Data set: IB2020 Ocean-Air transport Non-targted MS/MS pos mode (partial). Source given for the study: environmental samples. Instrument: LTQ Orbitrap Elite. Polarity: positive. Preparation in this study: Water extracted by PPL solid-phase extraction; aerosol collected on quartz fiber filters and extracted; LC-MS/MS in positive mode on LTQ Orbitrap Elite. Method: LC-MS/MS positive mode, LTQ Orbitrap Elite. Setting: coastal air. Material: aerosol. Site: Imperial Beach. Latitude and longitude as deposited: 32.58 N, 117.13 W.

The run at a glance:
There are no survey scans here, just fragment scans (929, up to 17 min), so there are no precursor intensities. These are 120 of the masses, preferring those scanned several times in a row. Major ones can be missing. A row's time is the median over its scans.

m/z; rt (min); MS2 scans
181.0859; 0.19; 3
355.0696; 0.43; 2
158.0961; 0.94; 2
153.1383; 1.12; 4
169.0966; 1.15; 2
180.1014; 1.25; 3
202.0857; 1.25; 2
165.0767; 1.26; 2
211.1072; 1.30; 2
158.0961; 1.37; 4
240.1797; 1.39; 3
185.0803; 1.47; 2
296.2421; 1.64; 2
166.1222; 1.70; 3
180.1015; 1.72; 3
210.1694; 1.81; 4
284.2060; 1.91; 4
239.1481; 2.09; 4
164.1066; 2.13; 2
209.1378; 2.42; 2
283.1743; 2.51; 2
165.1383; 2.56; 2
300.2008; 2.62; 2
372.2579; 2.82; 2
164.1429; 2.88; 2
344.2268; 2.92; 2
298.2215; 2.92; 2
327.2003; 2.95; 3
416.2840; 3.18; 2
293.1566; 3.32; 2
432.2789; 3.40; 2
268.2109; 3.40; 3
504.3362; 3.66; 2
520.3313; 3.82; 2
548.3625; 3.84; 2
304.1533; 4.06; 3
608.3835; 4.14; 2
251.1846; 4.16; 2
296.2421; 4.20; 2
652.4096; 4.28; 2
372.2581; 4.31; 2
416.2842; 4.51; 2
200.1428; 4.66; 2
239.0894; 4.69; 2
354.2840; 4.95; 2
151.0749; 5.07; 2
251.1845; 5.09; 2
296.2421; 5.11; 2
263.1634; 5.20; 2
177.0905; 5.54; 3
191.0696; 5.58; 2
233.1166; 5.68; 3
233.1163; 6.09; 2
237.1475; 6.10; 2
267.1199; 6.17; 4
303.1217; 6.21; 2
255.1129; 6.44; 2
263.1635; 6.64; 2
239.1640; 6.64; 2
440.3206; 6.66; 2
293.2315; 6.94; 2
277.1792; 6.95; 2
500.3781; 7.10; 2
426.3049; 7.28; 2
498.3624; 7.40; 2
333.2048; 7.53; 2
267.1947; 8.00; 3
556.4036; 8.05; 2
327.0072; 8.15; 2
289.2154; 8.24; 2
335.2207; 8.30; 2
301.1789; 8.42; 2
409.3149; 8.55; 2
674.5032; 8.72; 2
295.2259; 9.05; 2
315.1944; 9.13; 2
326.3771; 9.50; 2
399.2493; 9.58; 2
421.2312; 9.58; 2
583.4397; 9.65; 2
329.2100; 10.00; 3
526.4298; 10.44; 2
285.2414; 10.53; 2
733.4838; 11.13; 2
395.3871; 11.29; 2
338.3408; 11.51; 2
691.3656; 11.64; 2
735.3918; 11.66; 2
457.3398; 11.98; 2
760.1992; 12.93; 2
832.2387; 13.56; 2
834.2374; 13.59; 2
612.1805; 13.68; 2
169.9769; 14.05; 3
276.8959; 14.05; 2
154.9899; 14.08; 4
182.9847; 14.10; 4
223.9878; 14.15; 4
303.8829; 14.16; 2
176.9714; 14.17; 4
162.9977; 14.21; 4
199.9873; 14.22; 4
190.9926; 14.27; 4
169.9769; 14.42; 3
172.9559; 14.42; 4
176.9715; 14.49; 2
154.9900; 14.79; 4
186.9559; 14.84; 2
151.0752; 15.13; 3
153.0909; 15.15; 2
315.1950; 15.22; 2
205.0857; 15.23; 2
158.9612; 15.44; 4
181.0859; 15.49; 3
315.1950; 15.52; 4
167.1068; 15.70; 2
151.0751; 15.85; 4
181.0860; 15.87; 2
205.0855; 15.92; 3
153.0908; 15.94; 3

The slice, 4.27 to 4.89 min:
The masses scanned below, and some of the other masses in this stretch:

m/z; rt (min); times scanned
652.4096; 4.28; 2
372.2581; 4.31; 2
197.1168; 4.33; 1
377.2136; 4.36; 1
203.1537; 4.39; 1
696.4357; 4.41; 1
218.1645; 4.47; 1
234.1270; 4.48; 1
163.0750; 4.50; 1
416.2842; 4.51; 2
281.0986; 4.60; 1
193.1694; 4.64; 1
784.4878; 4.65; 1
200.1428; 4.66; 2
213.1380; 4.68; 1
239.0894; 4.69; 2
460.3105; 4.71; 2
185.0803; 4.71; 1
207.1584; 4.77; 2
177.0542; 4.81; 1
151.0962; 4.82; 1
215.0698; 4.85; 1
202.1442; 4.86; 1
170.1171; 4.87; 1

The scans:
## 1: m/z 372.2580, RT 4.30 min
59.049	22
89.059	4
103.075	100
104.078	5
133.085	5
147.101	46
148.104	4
Likely COCCOCCOCCOCCOCCOCCOCCOC (C16H34O8, [M+NH4]+).
Chance of each structure for C16H34O8 [M+NH4]+:
0.79 COCCOCCOCCOCCOCCOCCOCCOC
0.21 not listed
Peaks:
m/z 59.049 C3H7O+
m/z 103.075 C5H11O2+
m/z 133.085 C6H13O3+
m/z 147.101 C7H15O3+

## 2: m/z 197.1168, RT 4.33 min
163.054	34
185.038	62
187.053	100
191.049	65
Tentative composition C11H17O3+. A better scan would help confirm this.

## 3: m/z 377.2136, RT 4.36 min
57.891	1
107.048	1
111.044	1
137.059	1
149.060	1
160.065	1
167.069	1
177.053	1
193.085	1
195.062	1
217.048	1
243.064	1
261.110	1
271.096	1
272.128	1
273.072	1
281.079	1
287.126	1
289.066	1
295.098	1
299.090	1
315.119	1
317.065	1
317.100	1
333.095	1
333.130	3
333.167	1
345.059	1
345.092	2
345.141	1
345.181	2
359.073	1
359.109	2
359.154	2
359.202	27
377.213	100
Comes out with scan 1, and together they fit one molecule, C16H34O8, as [M+NH4]+ there and [M+Na]+ here. Likely COCCOCCOCCOCCOCCOCCOCCOC (C16H34O8, [M+Na]+). This ion alone may not settle the call.
Peaks:
m/z 107.048 C7H7O+
m/z 137.059 C8H9O2+
m/z 193.085 C11H13O3+
m/z 359.202 C16H32NaO7+ (loss of H2O)
m/z 377.213 precursor

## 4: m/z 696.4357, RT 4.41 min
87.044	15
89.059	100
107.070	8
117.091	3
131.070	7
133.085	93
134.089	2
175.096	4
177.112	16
Likely HO-PEG15-OH, OCCOCCOCCOCCOCCOCCOCCOCCOCCOCCOCCOCCOCCOCCOCCO (C30H62O16, [M+NH4]+).
Chance of each structure for C30H62O16 [M+NH4]+:
0.89 HO-PEG15-OH, OCCOCCOCCOCCOCCOCCOCCOCCOCCOCCOCCOCCOCCOCCOCCO
0.11 not listed
Peaks:
m/z 87.044 C4H7O2+
m/z 89.059 C4H9O2+
m/z 107.070 C4H11O3+
m/z 131.070 C6H11O3+
m/z 133.085 C6H13O3+
m/z 177.112 C8H17O4+

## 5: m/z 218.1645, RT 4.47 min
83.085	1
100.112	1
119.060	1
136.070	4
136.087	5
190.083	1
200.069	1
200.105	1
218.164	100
Tentative composition C13H20N3+.
Peaks:
m/z 83.085 C6H11+
m/z 100.112 C6H14N+
m/z 119.060 C7H7N2+ (loss of C6H13N)
m/z 136.087 C7H10N3+ (loss of C6H10)
m/z 218.164 precursor

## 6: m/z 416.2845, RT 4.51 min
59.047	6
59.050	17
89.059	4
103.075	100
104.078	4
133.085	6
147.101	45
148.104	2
Likely COCCOCCOCCOCCOCCOCCOCCOCCOC (C18H38O9, [M+NH4]+).
Chance of each structure for C18H38O9 [M+NH4]+:
0.78 COCCOCCOCCOCCOCCOCCOCCOCCOC
0.22 not listed
Peaks:
m/z 59.050 C3H7O+
m/z 89.059 C4H9O2+
m/z 103.075 C5H11O2+
m/z 133.085 C6H13O3+
m/z 147.101 C7H15O3+

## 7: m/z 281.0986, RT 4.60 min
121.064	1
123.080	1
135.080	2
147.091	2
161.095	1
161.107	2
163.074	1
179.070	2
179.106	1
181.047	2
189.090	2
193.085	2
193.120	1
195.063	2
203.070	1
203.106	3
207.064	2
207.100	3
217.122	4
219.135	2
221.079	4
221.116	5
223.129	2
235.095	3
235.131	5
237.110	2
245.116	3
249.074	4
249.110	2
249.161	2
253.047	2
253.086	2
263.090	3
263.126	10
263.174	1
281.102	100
Tentative composition C14H17O6+.
Peaks:
m/z 121.064 C8H9O+
m/z 123.080 C8H11O+
m/z 135.080 C9H11O+
m/z 161.095 C11H13O+
m/z 163.074 C10H11O2+
m/z 179.070 C10H11O3+
m/z 179.106 C11H15O2+
m/z 189.090 C12H13O2+ (loss of C2H4O4)
m/z 193.085 C11H13O3+ (loss of C3H4O3)
m/z 203.070 C12H11O3+ (loss of C2H6O3)
m/z 203.106 C13H15O2+ (loss of CH2O4)
m/z 207.064 C11H11O4+ (loss of C3H6O2)
m/z 207.100 C12H15O3+ (loss of C2H2O3)
m/z 221.079 C12H13O4+ (loss of C2H4O2)
m/z 235.095 C13H15O4+ (loss of CH2O2)
m/z 249.074 C13H13O5+ (loss of CH4O)
m/z 263.090 C14H15O5+ (loss of H2O)
m/z 281.102 precursor

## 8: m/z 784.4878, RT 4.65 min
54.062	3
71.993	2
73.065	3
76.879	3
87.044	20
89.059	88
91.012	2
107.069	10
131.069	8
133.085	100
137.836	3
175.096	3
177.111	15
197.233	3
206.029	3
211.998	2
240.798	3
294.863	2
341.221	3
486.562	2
Likely HO-PEG17-OH, OCCOCCOCCOCCOCCOCCOCCOCCOCCOCCOCCOCCOCCOCCOCCOCCOCCO (C34H70O18, [M+NH4]+).
Chance of each structure for C34H70O18 [M+NH4]+:
0.86 HO-PEG17-OH, OCCOCCOCCOCCOCCOCCOCCOCCOCCOCCOCCOCCOCCOCCOCCOCCOCCO
0.14 not listed
Peaks:
m/z 87.044 C4H7O2+
m/z 89.059 C4H9O2+
m/z 107.069 C4H11O3+
m/z 131.069 C6H11O3+
m/z 133.085 C6H13O3+
m/z 177.111 C8H17O4+

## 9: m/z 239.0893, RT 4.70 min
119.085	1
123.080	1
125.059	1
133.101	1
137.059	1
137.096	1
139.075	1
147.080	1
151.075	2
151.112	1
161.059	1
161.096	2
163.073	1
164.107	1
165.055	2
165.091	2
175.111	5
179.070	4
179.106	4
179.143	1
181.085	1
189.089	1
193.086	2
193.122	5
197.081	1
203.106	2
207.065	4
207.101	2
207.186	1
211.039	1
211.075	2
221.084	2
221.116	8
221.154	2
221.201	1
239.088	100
Low-mass fragments fit 165.091 C10H13O2+, 151.112 C10H15O+, 137.059 C8H9O2+, 133.101 C10H13+, 125.059 C7H9O2+, 123.080 C8H11O+, 119.085 C9H11+.

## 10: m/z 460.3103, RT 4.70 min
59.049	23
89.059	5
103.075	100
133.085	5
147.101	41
Likely COCCOCCOCCOCCOCCOCCOCCOCCOCCOC (C20H42O10, [M+NH4]+).
Chance of each structure for C20H42O10 [M+NH4]+:
0.73 COCCOCCOCCOCCOCCOCCOCCOCCOCCOC
0.27 not listed
Peaks:
m/z 59.049 C3H7O+
m/z 89.059 C4H9O2+
m/z 103.075 C5H11O2+
m/z 133.085 C6H13O3+
m/z 147.101 C7H15O3+

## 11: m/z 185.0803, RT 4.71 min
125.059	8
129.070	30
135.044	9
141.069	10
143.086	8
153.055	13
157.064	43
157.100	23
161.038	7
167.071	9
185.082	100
Tentative composition C9H13O4+.

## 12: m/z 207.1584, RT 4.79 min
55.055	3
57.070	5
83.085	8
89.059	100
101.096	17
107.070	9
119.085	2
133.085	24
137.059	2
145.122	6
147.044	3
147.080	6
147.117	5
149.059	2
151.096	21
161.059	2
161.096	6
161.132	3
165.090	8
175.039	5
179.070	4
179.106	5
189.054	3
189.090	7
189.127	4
Tentatively Triethylene glycol monobutyl ether, CCCCOCCOCCOCCO (C10H22O4, [M+H]+). Likely class: Organooxygen compounds.
Chance of each structure for C10H22O4 [M+H]+:
0.64 Triethylene glycol monobutyl ether, CCCCOCCOCCOCCO
0.36 not listed
Peaks:
m/z 57.070 C4H9+
m/z 83.085 C6H11+
m/z 89.059 C4H9O2+
m/z 101.096 C6H13O+
m/z 107.070 C4H11O3+
m/z 133.085 C6H13O3+ (loss of C4H10O)
m/z 145.122 C8H17O2+ (loss of C2H6O2)
m/z 151.096 C6H15O4+ (loss of C4H8)

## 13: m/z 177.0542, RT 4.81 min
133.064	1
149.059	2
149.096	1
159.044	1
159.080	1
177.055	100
C10H9O3+; most likely C10H8O3 as [M+H]+. No structure assigned.
Peaks:
m/z 133.064 C9H9O+ (loss of CO2)
m/z 149.059 C9H9O2+ (loss of CO)
m/z 159.044 C10H7O2+ (loss of H2O)
m/z 177.055 precursor

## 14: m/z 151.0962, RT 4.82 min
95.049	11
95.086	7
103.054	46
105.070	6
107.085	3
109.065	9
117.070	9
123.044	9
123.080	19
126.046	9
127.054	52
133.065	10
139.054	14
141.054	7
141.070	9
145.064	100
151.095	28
Composition C6H15O4+; not identified further. A better scan would help confirm this.

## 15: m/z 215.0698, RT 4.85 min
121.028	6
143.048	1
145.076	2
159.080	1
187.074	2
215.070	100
C13H11O3+; most likely C13H10O3 as [M+H]+. No structure assigned.
Chance of each structure for C13H10O3 [M+H]+:
0.36 Phenyl salicylate, O=C(Oc1ccccc1)c1ccccc1O
0.07 2-cyclopenta-1,3-dien-1-yl-6-hydroxy-1-benzofuran-3-one, O=C1c2ccc(O)cc2OC1C1=CC=CC1
0.05 9-oxo-3,3a-dihydro-2H-cyclopenta[b]chromene-1-carbaldehyde, O=CC1=C2C(=O)c3ccccc3OC2CC1
0.03 Styrolide B, C=C1C=C(C=Cc2ccc(O)cc2)C(=O)O1
0.49 not listed
Peaks:
m/z 121.028 C7H5O2+ (loss of C6H6O)
m/z 143.048 C10H7O+ (loss of C3H4O2)
m/z 159.080 C11H11O+ (loss of C2O2)
m/z 187.074 C12H11O2+ (loss of CO)
m/z 215.070 precursor

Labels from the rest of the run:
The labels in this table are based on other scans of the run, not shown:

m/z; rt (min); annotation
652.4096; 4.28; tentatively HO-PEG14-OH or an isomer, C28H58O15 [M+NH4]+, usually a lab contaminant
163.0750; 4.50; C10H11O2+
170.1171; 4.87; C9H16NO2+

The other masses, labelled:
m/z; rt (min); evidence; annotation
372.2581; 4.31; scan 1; likely COCCOCCOCCOCCOCCOCCOCCOC, C16H34O8 [M+NH4]+, usually a lab contaminant
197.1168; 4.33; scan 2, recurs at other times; tentatively C11H17O3+ (perhaps background, or a peak's tail)
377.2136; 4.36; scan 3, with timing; probably [M+Na]+ of the molecule that gives 372.2581 (likely COCCOCCOCCOCCOCCOCCOCCOC), usually a lab contaminant
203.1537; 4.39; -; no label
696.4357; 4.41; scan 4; likely HO-PEG15-OH, C30H62O16 [M+NH4]+, usually a lab contaminant
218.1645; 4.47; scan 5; tentatively C13H20N3+
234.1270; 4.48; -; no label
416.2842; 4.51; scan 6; likely COCCOCCOCCOCCOCCOCCOCCOCCOC, C18H38O9 [M+NH4]+, usually a lab contaminant
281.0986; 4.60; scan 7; tentatively C14H17O6+
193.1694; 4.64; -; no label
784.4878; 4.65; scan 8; likely HO-PEG17-OH, C34H70O18 [M+NH4]+, usually a lab contaminant
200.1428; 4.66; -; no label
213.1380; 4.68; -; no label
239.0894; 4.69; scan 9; no label
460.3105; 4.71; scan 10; likely COCCOCCOCCOCCOCCOCCOCCOCCOCCOC, C20H42O10 [M+NH4]+, usually a lab contaminant
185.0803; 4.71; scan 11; tentatively C9H13O4+
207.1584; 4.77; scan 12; tentatively Triethylene glycol monobutyl ether, C10H22O4 [M+H]+, usually a lab contaminant
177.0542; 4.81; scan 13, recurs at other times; probably C10H8O3 [M+H]+ (perhaps background, or a peak's tail)
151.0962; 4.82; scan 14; probably C6H15O4+
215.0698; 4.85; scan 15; probably C13H10O3 [M+H]+
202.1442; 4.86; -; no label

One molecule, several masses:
- At 4.31 min, 2 masses probably come from one molecule, likely COCCOCCOCCOCCOCCOCCOCCOC (C16H34O8), usually a lab contaminant: 372.2581 [M+NH4]+ and 377.2136 [M+Na]+.